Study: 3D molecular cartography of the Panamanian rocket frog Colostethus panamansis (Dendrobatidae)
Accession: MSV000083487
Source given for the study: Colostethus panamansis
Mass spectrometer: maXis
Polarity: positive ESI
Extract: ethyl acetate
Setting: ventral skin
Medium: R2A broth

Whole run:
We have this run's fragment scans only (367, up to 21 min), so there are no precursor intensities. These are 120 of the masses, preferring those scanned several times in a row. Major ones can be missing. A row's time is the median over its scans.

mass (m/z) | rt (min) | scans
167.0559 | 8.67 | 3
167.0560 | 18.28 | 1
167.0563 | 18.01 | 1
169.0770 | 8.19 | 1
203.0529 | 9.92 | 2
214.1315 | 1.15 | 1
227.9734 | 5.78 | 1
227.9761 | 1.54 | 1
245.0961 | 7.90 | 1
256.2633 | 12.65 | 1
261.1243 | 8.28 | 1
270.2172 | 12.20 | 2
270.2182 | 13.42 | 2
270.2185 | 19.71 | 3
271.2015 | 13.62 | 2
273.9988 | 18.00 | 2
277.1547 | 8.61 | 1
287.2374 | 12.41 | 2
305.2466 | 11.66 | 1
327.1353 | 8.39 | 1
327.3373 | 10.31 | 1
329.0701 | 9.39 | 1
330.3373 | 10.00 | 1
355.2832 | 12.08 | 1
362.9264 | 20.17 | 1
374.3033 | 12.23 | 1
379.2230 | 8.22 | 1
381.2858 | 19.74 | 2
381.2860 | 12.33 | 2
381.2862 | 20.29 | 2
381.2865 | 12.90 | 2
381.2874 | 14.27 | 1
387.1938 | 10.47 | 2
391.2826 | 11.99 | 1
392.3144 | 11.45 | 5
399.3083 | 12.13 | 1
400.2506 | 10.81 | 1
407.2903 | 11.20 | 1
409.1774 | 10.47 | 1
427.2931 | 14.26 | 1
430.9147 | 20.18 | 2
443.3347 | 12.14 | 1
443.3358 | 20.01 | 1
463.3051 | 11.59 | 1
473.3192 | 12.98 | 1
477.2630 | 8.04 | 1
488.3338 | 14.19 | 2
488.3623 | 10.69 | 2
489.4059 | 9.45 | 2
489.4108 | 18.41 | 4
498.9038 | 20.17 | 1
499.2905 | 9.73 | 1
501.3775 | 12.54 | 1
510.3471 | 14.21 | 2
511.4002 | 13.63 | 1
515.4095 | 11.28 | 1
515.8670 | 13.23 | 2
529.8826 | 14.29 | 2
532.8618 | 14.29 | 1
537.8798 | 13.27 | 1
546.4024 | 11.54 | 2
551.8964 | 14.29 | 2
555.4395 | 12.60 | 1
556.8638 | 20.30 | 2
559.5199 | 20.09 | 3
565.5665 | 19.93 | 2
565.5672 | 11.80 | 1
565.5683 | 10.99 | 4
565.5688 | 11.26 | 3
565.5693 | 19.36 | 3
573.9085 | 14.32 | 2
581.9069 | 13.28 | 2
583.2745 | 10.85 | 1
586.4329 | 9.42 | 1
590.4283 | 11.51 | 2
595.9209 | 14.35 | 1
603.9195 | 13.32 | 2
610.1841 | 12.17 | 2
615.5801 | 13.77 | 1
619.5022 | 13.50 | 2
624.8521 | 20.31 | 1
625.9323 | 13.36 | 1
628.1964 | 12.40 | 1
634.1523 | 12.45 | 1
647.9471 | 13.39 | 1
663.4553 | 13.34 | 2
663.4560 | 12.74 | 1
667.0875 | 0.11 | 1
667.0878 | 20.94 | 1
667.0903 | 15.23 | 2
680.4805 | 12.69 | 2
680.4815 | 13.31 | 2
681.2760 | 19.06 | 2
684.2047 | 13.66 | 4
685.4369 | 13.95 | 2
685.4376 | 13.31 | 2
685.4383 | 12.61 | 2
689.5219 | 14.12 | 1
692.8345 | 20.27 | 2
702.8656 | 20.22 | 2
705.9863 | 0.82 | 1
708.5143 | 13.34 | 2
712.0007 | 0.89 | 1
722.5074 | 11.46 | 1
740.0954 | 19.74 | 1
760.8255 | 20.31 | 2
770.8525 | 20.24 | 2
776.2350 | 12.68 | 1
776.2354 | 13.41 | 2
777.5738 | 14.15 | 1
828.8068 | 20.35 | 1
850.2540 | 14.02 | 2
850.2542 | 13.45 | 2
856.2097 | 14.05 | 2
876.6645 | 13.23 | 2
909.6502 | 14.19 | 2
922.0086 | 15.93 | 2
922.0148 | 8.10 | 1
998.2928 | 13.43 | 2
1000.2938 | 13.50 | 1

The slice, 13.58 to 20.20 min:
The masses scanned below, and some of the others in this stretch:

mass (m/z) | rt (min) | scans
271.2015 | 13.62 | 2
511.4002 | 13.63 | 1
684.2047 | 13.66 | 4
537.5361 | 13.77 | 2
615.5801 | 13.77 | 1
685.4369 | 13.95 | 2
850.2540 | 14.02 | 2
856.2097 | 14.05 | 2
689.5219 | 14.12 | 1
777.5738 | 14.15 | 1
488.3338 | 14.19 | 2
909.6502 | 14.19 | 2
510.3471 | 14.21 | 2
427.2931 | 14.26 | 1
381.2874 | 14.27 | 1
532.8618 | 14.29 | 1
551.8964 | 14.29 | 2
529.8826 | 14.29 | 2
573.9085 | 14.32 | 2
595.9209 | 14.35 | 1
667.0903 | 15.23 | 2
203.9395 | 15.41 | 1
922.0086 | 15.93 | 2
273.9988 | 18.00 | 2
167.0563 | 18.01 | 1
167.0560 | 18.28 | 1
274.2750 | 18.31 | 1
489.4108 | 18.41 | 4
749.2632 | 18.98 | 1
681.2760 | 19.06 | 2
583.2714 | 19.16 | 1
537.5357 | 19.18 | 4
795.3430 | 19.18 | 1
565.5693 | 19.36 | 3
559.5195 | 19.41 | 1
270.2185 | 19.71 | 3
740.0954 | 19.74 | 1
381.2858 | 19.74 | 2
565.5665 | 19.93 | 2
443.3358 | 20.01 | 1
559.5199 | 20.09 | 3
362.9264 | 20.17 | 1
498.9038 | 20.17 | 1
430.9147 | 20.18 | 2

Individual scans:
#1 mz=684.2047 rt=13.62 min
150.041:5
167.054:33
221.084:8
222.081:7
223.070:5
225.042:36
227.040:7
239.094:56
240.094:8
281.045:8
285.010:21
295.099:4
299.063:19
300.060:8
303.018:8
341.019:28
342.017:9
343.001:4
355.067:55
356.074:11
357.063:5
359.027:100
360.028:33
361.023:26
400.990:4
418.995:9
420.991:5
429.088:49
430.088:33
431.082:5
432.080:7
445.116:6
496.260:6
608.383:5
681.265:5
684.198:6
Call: Reads as siloxane background ion. (p = 0.95)

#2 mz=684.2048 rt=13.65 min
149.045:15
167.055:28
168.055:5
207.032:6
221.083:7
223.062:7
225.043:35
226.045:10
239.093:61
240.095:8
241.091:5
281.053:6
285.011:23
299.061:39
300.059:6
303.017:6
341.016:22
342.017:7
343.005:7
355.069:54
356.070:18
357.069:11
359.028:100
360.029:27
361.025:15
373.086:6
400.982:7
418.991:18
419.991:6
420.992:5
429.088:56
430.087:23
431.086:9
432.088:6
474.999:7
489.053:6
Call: Reads as siloxane background ion. (p = 0.95)

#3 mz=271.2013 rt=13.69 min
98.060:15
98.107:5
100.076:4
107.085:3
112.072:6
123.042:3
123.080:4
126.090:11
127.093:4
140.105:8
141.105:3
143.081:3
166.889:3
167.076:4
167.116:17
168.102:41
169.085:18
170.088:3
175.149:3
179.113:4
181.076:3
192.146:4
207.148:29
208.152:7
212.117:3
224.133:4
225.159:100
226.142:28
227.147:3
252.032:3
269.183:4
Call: Precursor loses C2H7N to 226.142, C2H6O to 225.159. Formula candidates: C14H27N2O3+, score 0.60. The first would be C14H26N2O3 as [M+H]+. Under C14H27N2O3+: assigned product ions: 225.159 C12H21N2O2+, 168.102 C9H14NO2+. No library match.

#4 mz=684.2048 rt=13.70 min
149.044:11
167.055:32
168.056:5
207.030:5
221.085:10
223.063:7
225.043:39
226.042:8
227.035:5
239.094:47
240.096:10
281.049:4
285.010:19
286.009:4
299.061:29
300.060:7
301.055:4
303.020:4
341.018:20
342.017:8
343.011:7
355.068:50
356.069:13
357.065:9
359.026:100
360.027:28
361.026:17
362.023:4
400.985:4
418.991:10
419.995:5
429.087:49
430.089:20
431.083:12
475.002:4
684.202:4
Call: Reads as siloxane background ion. (p = 0.95)

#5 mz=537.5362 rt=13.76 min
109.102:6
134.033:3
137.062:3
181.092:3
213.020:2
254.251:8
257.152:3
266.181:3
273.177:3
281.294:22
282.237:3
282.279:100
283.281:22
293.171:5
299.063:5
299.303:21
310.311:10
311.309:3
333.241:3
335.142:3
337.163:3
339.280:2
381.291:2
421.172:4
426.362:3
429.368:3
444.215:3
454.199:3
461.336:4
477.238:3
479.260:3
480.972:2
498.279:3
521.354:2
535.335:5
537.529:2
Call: Assigned ions: 310.311 C20H40NO+, 299.303 C18H39N2O+, 282.279 C18H36NO+, 281.294 C18H37N2+, 254.251 C16H32NO+, 109.102 C8H13+. [M+H]+ of C34H68N2O2; a weak lead is N-[2-(hexadecanoylamino)ethyl]hexadecanamide, CCCCCCCCCCCCCCCC(=O)NCCNC(=O)CCCCCCCCCCCCCCC or something close to it. (p = 0.63) Class: Fatty Acyls.

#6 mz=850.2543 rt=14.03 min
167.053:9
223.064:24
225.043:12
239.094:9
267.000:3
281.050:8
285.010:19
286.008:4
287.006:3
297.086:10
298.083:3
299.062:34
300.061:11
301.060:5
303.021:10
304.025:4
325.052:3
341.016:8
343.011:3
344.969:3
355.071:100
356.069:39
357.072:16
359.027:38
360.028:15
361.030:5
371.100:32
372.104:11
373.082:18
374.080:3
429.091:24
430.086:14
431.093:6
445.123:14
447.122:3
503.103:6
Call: Reads as siloxane background ion. (p = 0.95)

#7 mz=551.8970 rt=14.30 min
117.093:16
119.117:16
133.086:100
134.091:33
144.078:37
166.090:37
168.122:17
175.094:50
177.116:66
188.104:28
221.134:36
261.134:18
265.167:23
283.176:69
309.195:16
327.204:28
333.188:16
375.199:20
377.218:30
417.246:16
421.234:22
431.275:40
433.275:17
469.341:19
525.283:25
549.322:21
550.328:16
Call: Small ions: 119.117 C5H15N2O+, 117.093 C6H13O2+. No formula scored well. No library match.

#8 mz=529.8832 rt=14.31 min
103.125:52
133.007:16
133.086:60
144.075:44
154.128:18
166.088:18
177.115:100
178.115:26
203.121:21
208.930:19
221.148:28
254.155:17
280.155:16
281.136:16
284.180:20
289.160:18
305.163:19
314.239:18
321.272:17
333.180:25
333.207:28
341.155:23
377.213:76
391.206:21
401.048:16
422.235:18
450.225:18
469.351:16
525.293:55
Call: Small ions: 144.075 C5H10N3O2+, 103.125 C5H15N2+. No formula scored well. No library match.

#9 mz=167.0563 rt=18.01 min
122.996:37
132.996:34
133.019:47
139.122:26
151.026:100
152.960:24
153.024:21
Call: Ion formula probably C5H11O6+. A better scan would help confirm this. Some main peaks are unassigned, so the spectrum may be mixed.

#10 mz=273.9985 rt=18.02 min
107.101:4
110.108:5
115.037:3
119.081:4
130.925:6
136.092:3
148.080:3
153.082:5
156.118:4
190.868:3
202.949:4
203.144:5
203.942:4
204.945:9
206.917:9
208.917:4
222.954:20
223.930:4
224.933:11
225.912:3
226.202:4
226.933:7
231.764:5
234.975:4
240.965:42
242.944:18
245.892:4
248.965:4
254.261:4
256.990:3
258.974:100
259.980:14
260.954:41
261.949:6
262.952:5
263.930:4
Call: Reads as inorganic or metal-containing ion. (p = 0.80)

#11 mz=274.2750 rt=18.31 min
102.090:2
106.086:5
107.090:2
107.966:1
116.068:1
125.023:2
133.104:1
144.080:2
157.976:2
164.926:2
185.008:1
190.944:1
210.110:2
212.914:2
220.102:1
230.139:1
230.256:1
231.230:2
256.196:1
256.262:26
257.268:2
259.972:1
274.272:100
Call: Likely formula C16H35NO2 ([M+H]+, ion C16H36NO2+). (p = 0.88)

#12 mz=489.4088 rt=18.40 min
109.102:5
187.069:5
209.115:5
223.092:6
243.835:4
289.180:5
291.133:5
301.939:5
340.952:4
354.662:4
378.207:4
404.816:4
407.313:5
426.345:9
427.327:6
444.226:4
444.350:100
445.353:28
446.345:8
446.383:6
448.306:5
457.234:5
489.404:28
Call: Precursor loses C2H7N to 444.350. Small ions: 109.102 C8H13+. No formula scored well. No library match.

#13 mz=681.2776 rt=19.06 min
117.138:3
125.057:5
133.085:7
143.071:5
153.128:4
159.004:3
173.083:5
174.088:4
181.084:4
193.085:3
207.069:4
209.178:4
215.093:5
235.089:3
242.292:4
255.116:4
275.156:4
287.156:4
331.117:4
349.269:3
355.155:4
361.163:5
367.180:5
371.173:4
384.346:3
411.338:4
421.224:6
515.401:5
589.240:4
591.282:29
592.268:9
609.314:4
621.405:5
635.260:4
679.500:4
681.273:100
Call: Small ions: 117.138 C6H17N2+. Formula candidates: C40H37N6O5+, score 0.09. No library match.

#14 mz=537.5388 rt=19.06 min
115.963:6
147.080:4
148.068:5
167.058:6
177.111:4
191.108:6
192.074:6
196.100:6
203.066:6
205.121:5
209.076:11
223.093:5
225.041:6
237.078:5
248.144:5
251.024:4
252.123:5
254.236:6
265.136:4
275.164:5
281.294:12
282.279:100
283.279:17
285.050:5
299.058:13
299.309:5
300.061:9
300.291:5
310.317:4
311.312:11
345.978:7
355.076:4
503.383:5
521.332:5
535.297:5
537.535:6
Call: Ion formula probably C34H69N2O2+. A better scan would help confirm this. (p = 0.51).
Possible structures for C34H68N2O2 [M+H]+ (probability):
  N-[2-(hexadecanoylamino)ethyl]hexadecanamide, CCCCCCCCCCCCCCCC(=O)NCCNC(=O)CCCCCCCCCCCCCCC: 0.29
  none of these: 0.71

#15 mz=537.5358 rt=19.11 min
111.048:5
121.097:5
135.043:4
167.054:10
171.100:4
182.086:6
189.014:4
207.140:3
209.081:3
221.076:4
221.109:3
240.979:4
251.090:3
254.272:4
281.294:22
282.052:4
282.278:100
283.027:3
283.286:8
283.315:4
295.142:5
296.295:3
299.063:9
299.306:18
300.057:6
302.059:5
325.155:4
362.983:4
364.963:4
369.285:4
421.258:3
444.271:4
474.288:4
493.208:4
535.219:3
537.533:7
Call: Assigned ions: 299.306 C18H39N2O+, 282.278 C18H36NO+, 281.294 C18H37N2+, 121.097 C4H13N2O2+. Ion formula probably C34H69N2O2+. (p = 0.57).
Possible structures for C34H68N2O2 [M+H]+ (probability):
  N-[2-(hexadecanoylamino)ethyl]hexadecanamide, CCCCCCCCCCCCCCCC(=O)NCCNC(=O)CCCCCCCCCCCCCCC: 0.31
  none of these: 0.69

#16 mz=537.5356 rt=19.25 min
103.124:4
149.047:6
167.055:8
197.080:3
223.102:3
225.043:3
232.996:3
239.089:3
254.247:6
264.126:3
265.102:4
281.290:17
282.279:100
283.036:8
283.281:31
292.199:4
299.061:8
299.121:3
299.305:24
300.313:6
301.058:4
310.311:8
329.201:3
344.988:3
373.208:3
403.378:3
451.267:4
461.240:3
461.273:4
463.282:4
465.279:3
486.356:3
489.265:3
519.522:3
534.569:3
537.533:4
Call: Ion formula probably C34H69N2O2+. A better scan would help confirm this. (p = 0.70).
Possible structures for C34H68N2O2 [M+H]+ (probability):
  N-[2-(hexadecanoylamino)ethyl]hexadecanamide, CCCCCCCCCCCCCCCC(=O)NCCNC(=O)CCCCCCCCCCCCCCC: 0.25
  none of these: 0.75

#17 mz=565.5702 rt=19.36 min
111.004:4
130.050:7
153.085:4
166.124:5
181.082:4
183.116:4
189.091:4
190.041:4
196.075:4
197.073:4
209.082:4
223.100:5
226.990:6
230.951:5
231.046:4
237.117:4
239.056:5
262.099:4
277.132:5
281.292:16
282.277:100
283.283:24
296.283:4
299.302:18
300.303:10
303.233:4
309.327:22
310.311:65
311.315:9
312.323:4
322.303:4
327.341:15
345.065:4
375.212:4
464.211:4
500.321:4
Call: [M+H]+ of C36H72N2O2; a weak lead is N-[2-(hexadecanoylamino)ethyl]octadecanamide, CCCCCCCCCCCCCCCCCC(=O)NCCNC(=O)CCCCCCCCCCCCCCC or something close to it. A better scan would help confirm this. (p = 0.69)

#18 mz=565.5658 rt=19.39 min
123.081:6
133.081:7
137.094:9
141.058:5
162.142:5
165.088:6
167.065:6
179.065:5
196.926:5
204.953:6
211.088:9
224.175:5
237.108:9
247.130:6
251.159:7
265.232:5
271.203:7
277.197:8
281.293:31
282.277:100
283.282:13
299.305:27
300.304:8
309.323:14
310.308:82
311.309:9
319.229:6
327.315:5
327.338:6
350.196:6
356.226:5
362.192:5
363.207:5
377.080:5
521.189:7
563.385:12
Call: [M+H]+ of C36H72N2O2; a weak lead is N-[2-(hexadecanoylamino)ethyl]octadecanamide, CCCCCCCCCCCCCCCCCC(=O)NCCNC(=O)CCCCCCCCCCCCCCC or something close to it. (p = 0.52).
Possible structures for C36H72N2O2 [M+H]+ (probability):
  N-[2-(hexadecanoylamino)ethyl]octadecanamide, CCCCCCCCCCCCCCCCCC(=O)NCCNC(=O)CCCCCCCCCCCCCCC: 0.40
  none of these: 0.60

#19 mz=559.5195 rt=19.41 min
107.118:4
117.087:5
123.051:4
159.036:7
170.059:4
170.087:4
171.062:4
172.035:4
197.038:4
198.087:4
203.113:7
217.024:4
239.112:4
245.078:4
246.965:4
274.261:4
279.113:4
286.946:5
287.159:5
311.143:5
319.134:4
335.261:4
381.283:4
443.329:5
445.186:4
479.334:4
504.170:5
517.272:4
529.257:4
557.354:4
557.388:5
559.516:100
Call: Ion formula probably C34H68N2NaO2+. Another ion of the same compound would help confirm this.

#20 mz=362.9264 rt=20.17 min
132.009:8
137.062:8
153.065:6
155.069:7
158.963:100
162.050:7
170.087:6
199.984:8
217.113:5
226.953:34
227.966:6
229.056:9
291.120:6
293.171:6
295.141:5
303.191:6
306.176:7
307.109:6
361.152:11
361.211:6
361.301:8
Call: Reads as salt cluster ion. A better scan would help confirm this. (p = 0.94)

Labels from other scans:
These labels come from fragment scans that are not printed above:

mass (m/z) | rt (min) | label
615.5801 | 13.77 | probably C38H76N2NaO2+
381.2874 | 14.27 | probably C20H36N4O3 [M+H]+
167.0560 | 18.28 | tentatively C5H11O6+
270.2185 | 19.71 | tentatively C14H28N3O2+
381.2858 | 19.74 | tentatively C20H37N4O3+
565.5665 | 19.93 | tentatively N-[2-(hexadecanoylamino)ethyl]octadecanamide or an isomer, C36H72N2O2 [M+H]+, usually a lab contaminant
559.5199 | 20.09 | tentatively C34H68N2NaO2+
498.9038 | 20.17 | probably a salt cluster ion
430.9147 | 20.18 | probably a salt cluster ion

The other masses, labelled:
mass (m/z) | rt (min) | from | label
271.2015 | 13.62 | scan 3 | no label
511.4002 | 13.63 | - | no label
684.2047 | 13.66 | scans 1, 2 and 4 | probably a siloxane background ion
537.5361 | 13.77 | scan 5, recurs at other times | tentatively N-[2-(hexadecanoylamino)ethyl]hexadecanamide or an isomer, C34H68N2O2 [M+H]+, usually a lab contaminant (perhaps background, or a peak's tail)
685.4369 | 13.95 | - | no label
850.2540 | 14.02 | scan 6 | probably a siloxane background ion
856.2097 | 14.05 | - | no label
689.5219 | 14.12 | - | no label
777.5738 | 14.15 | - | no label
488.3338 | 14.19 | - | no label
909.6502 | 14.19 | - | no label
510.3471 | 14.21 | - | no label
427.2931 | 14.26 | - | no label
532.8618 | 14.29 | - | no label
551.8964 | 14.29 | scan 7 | no label
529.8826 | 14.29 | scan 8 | no label
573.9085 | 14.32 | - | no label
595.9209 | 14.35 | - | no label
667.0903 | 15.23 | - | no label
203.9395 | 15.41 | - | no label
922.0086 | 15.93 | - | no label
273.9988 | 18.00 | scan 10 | probably an inorganic or metal-containing ion
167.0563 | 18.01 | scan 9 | tentatively C5H11O6+ (the spectrum may be mixed)
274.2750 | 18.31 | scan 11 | probably C16H35NO2 [M+H]+
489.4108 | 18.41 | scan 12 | no label
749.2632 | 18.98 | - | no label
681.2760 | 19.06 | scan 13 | no label
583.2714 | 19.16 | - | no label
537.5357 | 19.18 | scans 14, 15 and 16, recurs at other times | tentatively C34H69N2O2+ (perhaps background, or a peak's tail)
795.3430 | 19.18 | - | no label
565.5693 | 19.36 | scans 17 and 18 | tentatively N-[2-(hexadecanoylamino)ethyl]octadecanamide or an isomer, C36H72N2O2 [M+H]+, usually a lab contaminant
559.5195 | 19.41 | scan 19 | tentatively C34H68N2NaO2+
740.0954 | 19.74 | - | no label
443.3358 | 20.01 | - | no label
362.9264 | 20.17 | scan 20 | probably a salt cluster ion